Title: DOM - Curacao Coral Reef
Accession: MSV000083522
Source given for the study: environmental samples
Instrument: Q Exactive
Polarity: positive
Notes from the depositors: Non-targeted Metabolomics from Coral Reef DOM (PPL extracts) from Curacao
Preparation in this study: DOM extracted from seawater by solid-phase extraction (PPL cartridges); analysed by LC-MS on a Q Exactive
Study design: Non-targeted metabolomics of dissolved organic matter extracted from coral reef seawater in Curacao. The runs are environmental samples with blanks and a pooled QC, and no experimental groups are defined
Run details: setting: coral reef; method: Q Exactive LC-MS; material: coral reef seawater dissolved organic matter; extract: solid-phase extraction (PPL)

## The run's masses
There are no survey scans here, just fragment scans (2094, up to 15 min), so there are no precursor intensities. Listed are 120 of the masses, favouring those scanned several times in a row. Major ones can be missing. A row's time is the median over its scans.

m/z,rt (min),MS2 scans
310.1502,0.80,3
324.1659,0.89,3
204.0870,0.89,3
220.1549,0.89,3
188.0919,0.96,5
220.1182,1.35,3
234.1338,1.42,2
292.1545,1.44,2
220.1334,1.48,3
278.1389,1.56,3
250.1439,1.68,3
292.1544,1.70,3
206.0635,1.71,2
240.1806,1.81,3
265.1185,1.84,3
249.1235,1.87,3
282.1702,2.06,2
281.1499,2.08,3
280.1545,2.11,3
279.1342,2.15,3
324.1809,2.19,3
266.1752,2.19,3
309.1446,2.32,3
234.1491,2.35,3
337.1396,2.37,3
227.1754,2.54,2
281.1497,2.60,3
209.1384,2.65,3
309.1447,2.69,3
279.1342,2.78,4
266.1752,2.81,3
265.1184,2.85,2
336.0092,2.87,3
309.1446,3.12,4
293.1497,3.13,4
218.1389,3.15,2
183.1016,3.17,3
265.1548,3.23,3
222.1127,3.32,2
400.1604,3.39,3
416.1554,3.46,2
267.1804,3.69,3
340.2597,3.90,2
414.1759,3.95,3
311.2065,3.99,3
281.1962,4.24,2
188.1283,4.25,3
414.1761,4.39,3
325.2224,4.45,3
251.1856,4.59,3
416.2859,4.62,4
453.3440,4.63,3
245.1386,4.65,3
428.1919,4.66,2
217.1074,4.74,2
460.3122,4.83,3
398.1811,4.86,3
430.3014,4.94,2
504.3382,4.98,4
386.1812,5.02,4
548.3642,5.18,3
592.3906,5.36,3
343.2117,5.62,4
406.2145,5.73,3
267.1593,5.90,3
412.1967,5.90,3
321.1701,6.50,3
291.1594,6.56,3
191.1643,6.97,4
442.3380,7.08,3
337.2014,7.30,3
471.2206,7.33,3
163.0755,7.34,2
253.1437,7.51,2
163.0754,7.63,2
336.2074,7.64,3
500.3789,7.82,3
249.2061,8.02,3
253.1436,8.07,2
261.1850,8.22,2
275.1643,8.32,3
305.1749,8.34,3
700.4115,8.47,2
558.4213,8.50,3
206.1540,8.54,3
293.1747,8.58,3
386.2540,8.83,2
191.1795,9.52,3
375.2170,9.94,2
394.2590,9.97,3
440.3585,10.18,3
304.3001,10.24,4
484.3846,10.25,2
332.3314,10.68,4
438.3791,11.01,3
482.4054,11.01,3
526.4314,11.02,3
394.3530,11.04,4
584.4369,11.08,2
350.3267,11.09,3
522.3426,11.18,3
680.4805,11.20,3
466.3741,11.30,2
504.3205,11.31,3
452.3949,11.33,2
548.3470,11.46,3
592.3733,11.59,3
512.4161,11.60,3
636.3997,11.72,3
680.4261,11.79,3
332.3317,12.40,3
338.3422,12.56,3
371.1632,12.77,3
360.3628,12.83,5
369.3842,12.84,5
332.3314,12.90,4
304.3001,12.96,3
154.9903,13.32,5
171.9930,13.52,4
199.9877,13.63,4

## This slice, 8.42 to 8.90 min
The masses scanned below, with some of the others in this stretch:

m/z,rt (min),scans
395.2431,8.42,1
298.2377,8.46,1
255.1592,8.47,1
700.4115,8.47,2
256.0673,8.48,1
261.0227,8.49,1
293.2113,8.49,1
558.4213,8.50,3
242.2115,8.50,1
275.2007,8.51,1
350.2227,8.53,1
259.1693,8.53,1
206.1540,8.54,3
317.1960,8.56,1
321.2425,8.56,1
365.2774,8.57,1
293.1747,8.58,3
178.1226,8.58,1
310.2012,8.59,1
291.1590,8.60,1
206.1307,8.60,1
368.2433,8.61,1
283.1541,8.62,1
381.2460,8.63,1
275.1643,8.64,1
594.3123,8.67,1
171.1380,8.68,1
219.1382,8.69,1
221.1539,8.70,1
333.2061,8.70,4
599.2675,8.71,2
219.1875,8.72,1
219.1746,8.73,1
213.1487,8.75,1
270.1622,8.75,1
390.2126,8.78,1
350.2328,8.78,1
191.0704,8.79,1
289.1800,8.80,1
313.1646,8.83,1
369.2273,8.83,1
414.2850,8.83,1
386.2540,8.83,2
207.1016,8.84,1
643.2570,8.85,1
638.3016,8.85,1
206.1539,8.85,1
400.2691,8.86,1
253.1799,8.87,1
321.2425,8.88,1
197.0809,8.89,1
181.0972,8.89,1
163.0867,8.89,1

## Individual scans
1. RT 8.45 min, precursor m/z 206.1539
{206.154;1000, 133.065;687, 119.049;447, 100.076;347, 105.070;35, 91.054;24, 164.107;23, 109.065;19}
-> C13H20NO+; most likely C13H19NO as [M+H]+. No structure assigned. (p = 0.98). Class: Benzene and substituted derivatives.
Fragment ions: 100.076 C5H10NO+; 105.070 C8H9+; 119.049 C8H7O+ (loss of C5H13N); 133.065 C9H9O+ (loss of C4H11N); 206.154 precursor

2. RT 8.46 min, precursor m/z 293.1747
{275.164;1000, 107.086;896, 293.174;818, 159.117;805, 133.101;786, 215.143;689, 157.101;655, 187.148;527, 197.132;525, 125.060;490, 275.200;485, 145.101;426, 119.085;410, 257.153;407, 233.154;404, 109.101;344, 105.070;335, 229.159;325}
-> The ion is C17H25O4+. (p = 1.00).
Fragment ions: 105.070 C8H9+; 107.086 C8H11+; 109.101 C8H13+; 119.085 C9H11+; 125.060 C7H9O2+; 133.101 C10H13+; 145.101 C11H13+; 157.101 C12H13+; 159.117 C12H15+; 187.148 C14H19+; 197.132 C15H17+; 215.143 C15H19O+ (loss of C2H6O3); 229.159 C16H21O+ (loss of CH2O2 + H2O); 233.154 C15H21O2+ (loss of C2H4O2); 257.153 C17H21O2+ (loss of 2 H2O); 275.164 C17H23O3+ (loss of H2O); 293.174 precursor

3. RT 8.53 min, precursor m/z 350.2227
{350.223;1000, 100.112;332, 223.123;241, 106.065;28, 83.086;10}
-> Ion formula probably C22H28N3O+. (p = 0.79).
Fragment ions: 100.112 C6H14N+; 106.065 C7H8N+; 223.123 C15H15N2+; 350.223 precursor

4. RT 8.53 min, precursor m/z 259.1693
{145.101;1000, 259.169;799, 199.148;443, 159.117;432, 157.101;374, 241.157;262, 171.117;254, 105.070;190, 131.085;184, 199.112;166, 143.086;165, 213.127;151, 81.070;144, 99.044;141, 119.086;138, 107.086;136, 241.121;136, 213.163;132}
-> The ion is C17H23O2+. (p = 1.00).
Fragment ions: 81.070 C6H9+; 99.044 C5H7O2+; 105.070 C8H9+; 107.086 C8H11+; 119.086 C9H11+; 131.085 C10H11+; 143.086 C11H11+; 145.101 C11H13+; 157.101 C12H13+; 159.117 C12H15+; 171.117 C13H15+ (loss of C4H8O2); 199.112 C14H15O+ (loss of C3H8O); 199.148 C15H19+ (loss of C2H4O2); 213.127 C15H17O+ (loss of C2H6O); 259.169 precursor

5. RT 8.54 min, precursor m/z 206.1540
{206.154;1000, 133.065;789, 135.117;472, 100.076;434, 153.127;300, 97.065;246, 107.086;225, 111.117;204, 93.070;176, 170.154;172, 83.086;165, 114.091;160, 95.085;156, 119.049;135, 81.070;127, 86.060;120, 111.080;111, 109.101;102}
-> The ion is C13H20NO+. (p = 1.00). Class: Benzene and substituted derivatives.
Fragment ions: 81.070 C6H9+; 83.086 C6H11+; 86.060 C4H8NO+; 93.070 C7H9+; 95.085 C7H11+; 97.065 C6H9O+; 100.076 C5H10NO+; 107.086 C8H11+ (loss of C5H9NO); 109.101 C8H13+ (loss of C5H7NO); 111.080 C7H11O+ (loss of C6H9N); 111.117 C8H15+ (loss of C5H5NO); 114.091 C6H12NO+ (loss of C7H8); 119.049 C8H7O+ (loss of C5H13N); 133.065 C9H9O+ (loss of C4H11N); 135.117 C10H15+ (loss of C3H5NO); 153.127 C10H17O+ (loss of C3H3N); 206.154 precursor

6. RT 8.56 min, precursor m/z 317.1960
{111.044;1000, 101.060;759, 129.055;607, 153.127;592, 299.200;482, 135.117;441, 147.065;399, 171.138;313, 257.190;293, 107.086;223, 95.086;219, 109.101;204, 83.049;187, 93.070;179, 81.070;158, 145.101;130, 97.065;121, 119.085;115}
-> C16H29O6+; most likely C16H28O6 as [M+H]+. No structure assigned. (p = 0.95).
Fragment ions: 81.070 C6H9+; 83.049 C5H7O+; 93.070 C7H9+; 95.086 C7H11+; 97.065 C6H9O+; 101.060 C5H9O2+; 107.086 C8H11+; 109.101 C8H13+; 111.044 C6H7O2+; 119.085 C9H11+; 129.055 C6H9O3+; 135.117 C10H15+; 145.101 C11H13+; 147.065 C6H11O4+; 153.127 C10H17O+; 171.138 C10H19O2+

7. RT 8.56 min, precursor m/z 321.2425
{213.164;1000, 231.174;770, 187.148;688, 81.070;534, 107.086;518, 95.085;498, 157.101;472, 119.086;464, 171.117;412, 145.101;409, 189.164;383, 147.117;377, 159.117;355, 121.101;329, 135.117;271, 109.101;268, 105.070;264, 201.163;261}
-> C20H33O3+; most likely C20H32O3 as [M+H]+. No structure assigned. (p = 0.80).
Fragment ions: 81.070 C6H9+; 95.085 C7H11+; 105.070 C8H9+; 107.086 C8H11+; 109.101 C8H13+; 119.086 C9H11+; 121.101 C9H13+; 135.117 C10H15+; 145.101 C11H13+; 147.117 C11H15+; 157.101 C12H13+; 159.117 C12H15+; 171.117 C13H15+; 187.148 C14H19+; 189.164 C14H21+; 201.163 C15H21+; 231.174 C16H23O+ (loss of C4H10O2)

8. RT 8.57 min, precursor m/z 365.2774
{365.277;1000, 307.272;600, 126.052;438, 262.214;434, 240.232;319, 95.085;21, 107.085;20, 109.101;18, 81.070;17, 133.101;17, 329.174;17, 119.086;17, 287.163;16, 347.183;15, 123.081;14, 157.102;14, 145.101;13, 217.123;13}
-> Lauramidopropyl betaine, CCCCCCCCCCCC(=O)NCCC[N+](C)(C)CC(=O)[O-] or a close isomer (C19H38N2O3, [M+Na]+). (p = 0.92). Class: Carboxylic acids and derivatives.
Fragment ions: 126.052 C4H9NNaO2+; 240.232 C15H30NO+; 262.214 C15H29NNaO+; 307.272 C17H36N2NaO+ (loss of C2H2O2); 365.277 precursor

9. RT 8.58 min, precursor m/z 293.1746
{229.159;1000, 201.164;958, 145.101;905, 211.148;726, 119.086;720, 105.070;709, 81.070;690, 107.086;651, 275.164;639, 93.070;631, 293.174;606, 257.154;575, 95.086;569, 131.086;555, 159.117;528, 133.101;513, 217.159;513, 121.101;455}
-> The ion is C17H25O4+. (p = 1.00).
Fragment ions: 81.070 C6H9+; 93.070 C7H9+; 95.086 C7H11+; 105.070 C8H9+; 107.086 C8H11+; 119.086 C9H11+; 121.101 C9H13+; 131.086 C10H11+; 133.101 C10H13+; 145.101 C11H13+; 159.117 C12H15+; 201.164 C15H21+ (loss of C2H4O4); 211.148 C16H19+; 217.159 C15H21O+ (loss of C2H4O3); 229.159 C16H21O+ (loss of CH2O2 + H2O); 257.154 C17H21O2+ (loss of 2 H2O); 275.164 C17H23O3+ (loss of H2O); 293.174 precursor

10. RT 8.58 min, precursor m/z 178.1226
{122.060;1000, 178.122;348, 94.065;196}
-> C11H16NO+; most likely C11H15NO as [M+H]+. No structure assigned. (p = 0.99). Class: Benzene and substituted derivatives.
Fragment ions: 94.065 C6H8N+ (loss of C5H8O); 122.060 C7H8NO+ (loss of C4H8); 178.122 precursor

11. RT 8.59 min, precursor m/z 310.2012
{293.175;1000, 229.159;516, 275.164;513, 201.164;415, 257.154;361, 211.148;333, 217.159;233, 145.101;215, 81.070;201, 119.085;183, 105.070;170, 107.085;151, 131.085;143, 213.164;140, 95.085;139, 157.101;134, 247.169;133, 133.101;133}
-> C17H28NO4+; most likely C17H24O4 as [M+NH4]+. No structure assigned. (p = 1.00).
Fragment ions: 81.070 C6H9+; 95.085 C7H11+; 105.070 C8H9+; 107.085 C8H11+; 119.085 C9H11+; 131.085 C10H11+; 133.101 C10H13+; 145.101 C11H13+; 157.101 C12H13+; 201.164 C15H21+; 211.148 C16H19+; 213.164 C16H21+; 217.159 C15H21O+ (loss of C2H7NO3); 229.159 C16H21O+; 247.169 C16H23O2+ (loss of CH5NO2); 257.154 C17H21O2+ (loss of 2 H2O + NH3); 275.164 C17H23O3+ (loss of H2O + NH3); 293.175 C17H25O4+ (loss of NH3)

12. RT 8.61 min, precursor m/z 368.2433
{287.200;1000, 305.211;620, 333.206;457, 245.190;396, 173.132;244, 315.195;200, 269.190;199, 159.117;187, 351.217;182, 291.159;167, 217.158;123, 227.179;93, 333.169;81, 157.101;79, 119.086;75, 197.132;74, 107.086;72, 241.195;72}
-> C20H34NO5+; most likely C20H30O5 as [M+NH4]+. No structure assigned. (p = 0.99).
Fragment ions: 107.086 C8H11+; 119.086 C9H11+; 157.101 C12H13+; 159.117 C12H15+; 173.132 C13H17+; 197.132 C15H17+; 217.158 C15H21O+; 227.179 C17H23+; 241.195 C18H25+; 245.190 C17H25O+; 269.190 C19H25O+; 287.200 C19H27O2+; 291.159 C17H23O4+; 305.211 C19H29O3+ (loss of CH5NO2); 315.195 C20H27O3+ (loss of 2 H2O + NH3); 333.206 C20H29O4+ (loss of H2O + NH3); 351.217 C20H31O5+ (loss of NH3)

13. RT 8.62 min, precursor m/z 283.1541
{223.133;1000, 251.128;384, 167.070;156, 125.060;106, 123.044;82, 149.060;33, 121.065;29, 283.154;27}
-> The ion is C15H23O5+. (p = 1.00).
Fragment ions: 123.044 C7H7O2+; 125.060 C7H9O2+; 167.070 C9H11O3+; 223.133 C13H19O3+ (loss of C2H4O2); 251.128 C14H19O4+ (loss of CH4O); 283.154 precursor

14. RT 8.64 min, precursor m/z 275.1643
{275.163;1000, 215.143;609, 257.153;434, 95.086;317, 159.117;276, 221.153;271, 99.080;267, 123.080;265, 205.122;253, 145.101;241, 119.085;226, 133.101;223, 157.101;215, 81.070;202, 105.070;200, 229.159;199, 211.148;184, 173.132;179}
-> Comes out with scan 11, and the two masses fit one molecule, C17H24O4, as [M+NH4]+ there and [M+H-H2O]+ here. So this ion is probably C17H23O3+.
Fragment ions: 81.070 C6H9+; 95.086 C7H11+; 105.070 C8H9+; 119.085 C9H11+; 123.080 C8H11O+; 133.101 C10H13+; 145.101 C11H13+; 157.101 C12H13+; 159.117 C12H15+; 173.132 C13H17+; 211.148 C16H19+ (loss of CH2O2 + H2O); 215.143 C15H19O+ (loss of C2H4O2); 229.159 C16H21O+ (loss of CH2O2); 257.153 C17H21O2+ (loss of H2O); 275.163 precursor

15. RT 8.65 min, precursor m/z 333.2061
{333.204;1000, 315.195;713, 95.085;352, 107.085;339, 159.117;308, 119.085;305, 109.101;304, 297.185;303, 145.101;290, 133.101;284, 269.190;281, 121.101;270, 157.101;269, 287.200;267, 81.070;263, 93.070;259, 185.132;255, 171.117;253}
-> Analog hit: 3,8,12,16-tetramethyl-7,18-dioxatricyclo[13.3.0.06,8]octadeca-2,11,15-trien-17-one | CC1=CCCC2(C)OC2CCC(C)=CC2OC(=O)C(C)=C2CC1 | [M+H]+ | delta +15.9949 | +O. 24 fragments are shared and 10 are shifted. Formula C20H28O4, [M+H]+. The scaffold is a hypothesis.
Fragment ions: 81.070 C6H9+; 93.070 C7H9+; 95.085 C7H11+; 107.085 C8H11+; 109.101 C8H13+; 119.085 C9H11+; 121.101 C9H13+; 133.101 C10H13+; 145.101 C11H13+; 157.101 C12H13+; 159.117 C12H15+; 171.117 C13H15+; 185.132 C14H17+; 269.190 C19H25O+ (loss of CH2O2 + H2O); 287.200 C19H27O2+ (loss of CH2O2); 297.185 C20H25O2+ (loss of 2 H2O); 315.195 C20H27O3+ (loss of H2O); 333.204 precursor

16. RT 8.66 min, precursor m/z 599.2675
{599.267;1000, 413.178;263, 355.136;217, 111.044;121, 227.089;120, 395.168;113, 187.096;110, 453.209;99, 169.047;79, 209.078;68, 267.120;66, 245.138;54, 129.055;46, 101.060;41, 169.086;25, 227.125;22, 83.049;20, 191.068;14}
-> C27H44NaO13+; most likely C27H44O13 as [M+Na]+. No structure assigned. (p = 0.99). Class: Carboxylic acids and derivatives.
Fragment ions: 83.049 C5H7O+; 101.060 C5H9O2+; 111.044 C6H7O2+; 129.055 C6H9O3+; 169.047 C6H10NaO4+; 169.086 C9H13O3+; 187.096 C9H15O4+; 191.068 C9H12NaO3+; 209.078 C9H14NaO4+; 227.089 C9H16NaO5+; 227.125 C10H20NaO4+; 245.138 C12H21O5+; 267.120 C12H20NaO5+; 355.136 C15H24NaO8+; 395.168 C18H28NaO8+; 413.178 C18H30NaO9+; 453.209 C21H34NaO9+; 599.267 precursor

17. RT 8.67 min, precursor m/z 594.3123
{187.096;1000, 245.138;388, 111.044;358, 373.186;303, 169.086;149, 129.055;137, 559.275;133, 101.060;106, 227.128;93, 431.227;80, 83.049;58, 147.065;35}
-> Comes out with scan 16, and together they fit one molecule, C27H44O13, as [M+Na]+ there and [M+NH4]+ here. So this ion is probably C27H48NO13+.
Fragment ions: 83.049 C5H7O+; 101.060 C5H9O2+; 111.044 C6H7O2+; 129.055 C6H9O3+; 169.086 C9H13O3+; 187.096 C9H15O4+; 227.128 C12H19O4+; 245.138 C12H21O5+; 373.186 C18H29O8+; 431.227 C21H35O9+; 559.275 C27H43O12+ (loss of H2O + NH3)

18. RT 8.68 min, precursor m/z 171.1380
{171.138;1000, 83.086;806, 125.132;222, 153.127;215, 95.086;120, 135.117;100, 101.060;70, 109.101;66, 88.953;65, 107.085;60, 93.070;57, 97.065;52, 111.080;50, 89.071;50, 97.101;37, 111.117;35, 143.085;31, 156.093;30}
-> C10H19O2+; most likely C10H18O2 as [M+H]+. No structure assigned. (p = 0.97). Class: Lactones.
Fragment ions: 83.086 C6H11+ (loss of C4H8O2); 93.070 C7H9+; 95.086 C7H11+ (loss of C3H8O2); 97.065 C6H9O+ (loss of C4H10O); 97.101 C7H13+ (loss of C3H6O2); 101.060 C5H9O2+ (loss of C5H10); 107.085 C8H11+; 109.101 C8H13+ (loss of C2H6O2); 111.080 C7H11O+ (loss of C3H8O); 111.117 C8H15+ (loss of C2H4O2); 125.132 C9H17+ (loss of CH2O2); 135.117 C10H15+ (loss of 2 H2O); 153.127 C10H17O+ (loss of H2O); 171.138 precursor

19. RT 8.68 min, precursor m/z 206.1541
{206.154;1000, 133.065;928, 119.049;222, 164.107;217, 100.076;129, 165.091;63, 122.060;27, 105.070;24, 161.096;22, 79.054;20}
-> C13H20NO+; most likely C13H19NO as [M+H]+. No structure assigned. (p = 0.97). Class: Benzene and substituted derivatives.
Fragment ions: 100.076 C5H10NO+; 119.049 C8H7O+ (loss of C5H13N); 133.065 C9H9O+ (loss of C4H11N); 164.107 C10H14NO+ (loss of C3H6); 206.154 precursor

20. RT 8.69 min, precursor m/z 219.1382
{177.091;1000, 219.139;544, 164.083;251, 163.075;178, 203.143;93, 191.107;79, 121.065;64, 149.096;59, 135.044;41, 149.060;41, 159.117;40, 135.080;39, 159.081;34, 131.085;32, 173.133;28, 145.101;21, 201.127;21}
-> The ion is C14H19O2+. (p = 0.99).
Fragment ions: 121.065 C8H9O+ (loss of C6H10O); 135.044 C8H7O2+ (loss of C6H12); 149.060 C9H9O2+ (loss of C5H10); 149.096 C10H13O+ (loss of C4H6O); 163.075 C10H11O2+ (loss of C4H8); 164.083 C10H12O2+•; 177.091 C11H13O2+ (loss of C3H6); 191.107 C12H15O2+ (loss of C2H4); 219.139 precursor
Ranked candidates for C14H18O2 [M+H]+: 2,2,7,7-tetramethyl-3,6-dihydrofuro[3,2-g][1]benzofuran, CC1(C)Cc2ccc3c(c2O1)OC(C)(C)C3: 0.06; 3,8-dimethyl-2,3,4,7,8,9-hexahydropyrano[2,3-g]chromene, CC1COc2cc3c(cc2C1)OCC(C)C3: 0.05; 2,2-dimethyl-7-(2-methylprop-2-enoxy)-3H-1-benzofuran, C=C(C)COc1cccc2c1OC(C)(C)C2: 0.04; none of these: 0.85

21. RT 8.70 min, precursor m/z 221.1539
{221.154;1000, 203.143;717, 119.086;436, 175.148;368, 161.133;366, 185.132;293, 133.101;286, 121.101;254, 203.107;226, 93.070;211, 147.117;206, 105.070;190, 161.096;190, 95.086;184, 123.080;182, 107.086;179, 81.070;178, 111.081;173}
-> The ion is C14H21O2+. (p = 0.99).
Fragment ions: 81.070 C6H9+; 93.070 C7H9+; 95.086 C7H11+; 105.070 C8H9+; 107.086 C8H11+; 111.081 C7H11O+; 119.086 C9H11+; 121.101 C9H13+; 123.080 C8H11O+ (loss of C6H10O); 133.101 C10H13+ (loss of C4H8O2); 147.117 C11H15+ (loss of C3H6O2); 161.096 C11H13O+ (loss of C3H8O); 161.133 C12H17+ (loss of C2H4O2); 175.148 C13H19+ (loss of CH2O2); 185.132 C14H17+ (loss of 2 H2O); 203.143 C14H19O+ (loss of H2O); 221.154 precursor

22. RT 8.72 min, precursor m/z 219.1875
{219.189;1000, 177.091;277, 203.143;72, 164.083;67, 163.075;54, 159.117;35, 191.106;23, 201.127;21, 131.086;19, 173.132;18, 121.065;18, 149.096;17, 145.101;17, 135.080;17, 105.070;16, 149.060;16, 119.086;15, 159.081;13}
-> Fragments with one fitting formula: 159.117 C12H15+, 145.101 C11H13+, 131.086 C10H11+, 119.086 C9H11+, 105.070 C8H9+. Formula: undetermined. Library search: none.

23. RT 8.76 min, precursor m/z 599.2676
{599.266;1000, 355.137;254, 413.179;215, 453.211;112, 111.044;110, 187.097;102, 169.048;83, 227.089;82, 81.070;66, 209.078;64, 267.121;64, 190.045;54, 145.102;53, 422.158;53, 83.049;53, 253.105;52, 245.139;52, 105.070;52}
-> C27H44NaO13+; most likely C27H44O13 as [M+Na]+. No structure assigned. (p = 0.94). Class: Carboxylic acids and derivatives.
Fragment ions: 81.070 C6H9+; 83.049 C5H7O+; 105.070 C8H9+; 111.044 C6H7O2+; 145.102 C11H13+; 169.048 C6H10NaO4+; 187.097 C9H15O4+; 209.078 C9H14NaO4+; 227.089 C9H16NaO5+; 253.105 C11H18NaO5+; 267.121 C12H20NaO5+; 355.137 C15H24NaO8+; 413.179 C18H30NaO9+; 453.211 C23H33O9+; 599.266 precursor

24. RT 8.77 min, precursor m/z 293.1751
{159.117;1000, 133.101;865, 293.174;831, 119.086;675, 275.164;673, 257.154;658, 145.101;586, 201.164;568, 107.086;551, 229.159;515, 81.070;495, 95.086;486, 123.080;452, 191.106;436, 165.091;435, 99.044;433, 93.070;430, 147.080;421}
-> Comes out with scan 11, and the two masses fit one molecule, C17H24O4, as [M+NH4]+ there and [M+H]+ here. The ion is then C17H25O4+.
Fragment ions: 81.070 C6H9+; 93.070 C7H9+; 95.086 C7H11+; 107.086 C8H11+; 119.086 C9H11+; 123.080 C8H11O+; 133.101 C10H13+; 145.101 C11H13+; 147.080 C10H11O+; 159.117 C12H15+; 191.106 C12H15O2+; 229.159 C16H21O+ (loss of CH2O2 + H2O); 257.154 C17H21O2+ (loss of 2 H2O); 275.164 C17H23O3+ (loss of H2O); 293.174 precursor

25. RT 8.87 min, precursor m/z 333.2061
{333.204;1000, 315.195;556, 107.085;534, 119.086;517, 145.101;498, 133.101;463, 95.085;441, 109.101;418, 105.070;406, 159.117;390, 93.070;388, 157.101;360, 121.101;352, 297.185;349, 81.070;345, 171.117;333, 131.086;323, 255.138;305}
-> Level 3: related to the [M+H-H2O]+ ion of 7-hydroxy-10-(hydroxymethyl)-4,8,11,15-tetramethylbicyclo[11.2.0]pentadeca-4,8,14-trien-6-one, CC1=CC(=O)C(O)C(C)=CC(CO)C(C)CC2C=C(C)C2CC1, with +O2 (+31.9898 Da). 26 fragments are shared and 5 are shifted. Ion formula C20H29O4+. The scaffold is a hypothesis.
Fragment ions: 81.070 C6H9+; 93.070 C7H9+; 95.085 C7H11+; 105.070 C8H9+; 107.085 C8H11+; 109.101 C8H13+; 119.086 C9H11+; 121.101 C9H13+; 131.086 C10H11+; 133.101 C10H13+; 145.101 C11H13+; 157.101 C12H13+; 159.117 C12H15+; 171.117 C13H15+; 255.138 C17H19O2+; 297.185 C20H25O2+ (loss of 2 H2O); 315.195 C20H27O3+ (loss of H2O); 333.204 precursor

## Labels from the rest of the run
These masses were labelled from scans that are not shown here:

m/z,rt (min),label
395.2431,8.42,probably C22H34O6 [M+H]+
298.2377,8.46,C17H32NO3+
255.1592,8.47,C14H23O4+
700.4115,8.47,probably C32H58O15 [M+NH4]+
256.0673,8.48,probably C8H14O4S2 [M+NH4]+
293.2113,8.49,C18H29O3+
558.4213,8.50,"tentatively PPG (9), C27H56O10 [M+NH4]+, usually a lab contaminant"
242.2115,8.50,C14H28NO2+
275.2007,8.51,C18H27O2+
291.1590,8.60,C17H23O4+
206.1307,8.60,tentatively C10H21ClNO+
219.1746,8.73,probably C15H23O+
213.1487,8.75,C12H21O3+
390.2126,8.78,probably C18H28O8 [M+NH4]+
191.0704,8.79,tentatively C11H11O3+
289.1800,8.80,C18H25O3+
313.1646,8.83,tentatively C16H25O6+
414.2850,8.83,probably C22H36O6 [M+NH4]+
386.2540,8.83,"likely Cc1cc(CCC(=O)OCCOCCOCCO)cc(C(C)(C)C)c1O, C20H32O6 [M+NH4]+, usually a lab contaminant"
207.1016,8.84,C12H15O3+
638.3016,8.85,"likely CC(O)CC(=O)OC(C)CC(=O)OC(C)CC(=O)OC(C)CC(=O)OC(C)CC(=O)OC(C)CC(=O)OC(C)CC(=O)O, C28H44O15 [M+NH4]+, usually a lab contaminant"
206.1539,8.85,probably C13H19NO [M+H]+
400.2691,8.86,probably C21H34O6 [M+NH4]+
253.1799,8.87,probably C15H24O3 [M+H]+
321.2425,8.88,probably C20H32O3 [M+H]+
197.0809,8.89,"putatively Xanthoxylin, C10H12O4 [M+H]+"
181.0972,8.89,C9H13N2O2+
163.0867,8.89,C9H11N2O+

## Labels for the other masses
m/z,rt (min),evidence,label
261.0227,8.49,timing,probably [M+Na]+ of the molecule that gives 256.0673 (C8H14O4S2)
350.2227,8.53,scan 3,tentatively C22H28N3O+
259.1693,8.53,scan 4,C17H23O2+
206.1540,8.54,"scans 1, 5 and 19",probably C13H19NO [M+H]+
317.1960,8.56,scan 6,probably C16H28O6 [M+H]+
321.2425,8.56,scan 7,probably C20H32O3 [M+H]+
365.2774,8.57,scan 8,"Lauramidopropyl betaine or an isomer, C19H38N2O3 [M+Na]+, usually a lab contaminant"
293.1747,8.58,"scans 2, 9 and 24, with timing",probably [M+H]+ of the molecule that gives 310.2012 (C17H24O4)
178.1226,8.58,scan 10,probably C11H15NO [M+H]+
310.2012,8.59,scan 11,probably C17H24O4 [M+NH4]+
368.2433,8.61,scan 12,probably C20H30O5 [M+NH4]+
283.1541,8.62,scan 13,C15H23O5+
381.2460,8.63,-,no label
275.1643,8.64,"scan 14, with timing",probably [M+H-H2O]+ of the molecule that gives 310.2012 (C17H24O4)
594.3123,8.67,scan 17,probably C27H44O13 [M+NH4]+
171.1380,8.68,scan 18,probably C10H18O2 [M+H]+
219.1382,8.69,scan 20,C14H19O2+
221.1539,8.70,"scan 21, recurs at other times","C14H21O2+ (perhaps background, or a peak's tail)"
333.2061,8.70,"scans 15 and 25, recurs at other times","probably C20H28O4 [M+H]+ (perhaps background, or a peak's tail)"
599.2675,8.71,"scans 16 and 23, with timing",probably [M+Na]+ of the molecule that gives 594.3123 (C27H44O13)
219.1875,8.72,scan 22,no label
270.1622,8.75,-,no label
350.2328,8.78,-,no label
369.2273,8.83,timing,"probably [M+H]+ of the molecule that gives 386.2540 (likely Cc1cc(CCC(=O)OCCOCCOCCO)cc(C(C)(C)C)c1O), usually a lab contaminant"
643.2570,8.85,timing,"probably [M+Na]+ of the molecule that gives 638.3016 (C28H44O15), usually a lab contaminant"

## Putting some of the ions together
- At 8.48 min, 2 masses probably come from one molecule, C8H14O4S2: 256.0673 [M+NH4]+ and 261.0227 [M+Na]+.
- At 8.59 min, 3 masses probably come from one molecule, C17H24O4: 310.2012 [M+NH4]+, 293.1747 [M+H]+ and 275.1643 [M+H-H2O]+.
- At 8.67 min, 2 masses probably come from one molecule, C27H44O13: 594.3123 [M+NH4]+ and 599.2675 [M+Na]+.
- At 8.83 min, 2 masses probably come from one molecule, likely Cc1cc(CCC(=O)OCCOCCOCCO)cc(C(C)(C)C)c1O (C20H32O6), usually a lab contaminant: 386.2540 [M+NH4]+ and 369.2273 [M+H]+.
- At 8.85 min, 2 masses probably come from one molecule, likely CC(O)CC(=O)OC(C)CC(=O)OC(C)CC(=O)OC(C)CC(=O)OC(C)CC(=O)OC(C)CC(=O)OC(C)CC(=O)O (C28H44O15), usually a lab contaminant: 638.3016 [M+NH4]+ and 643.2570 [M+Na]+.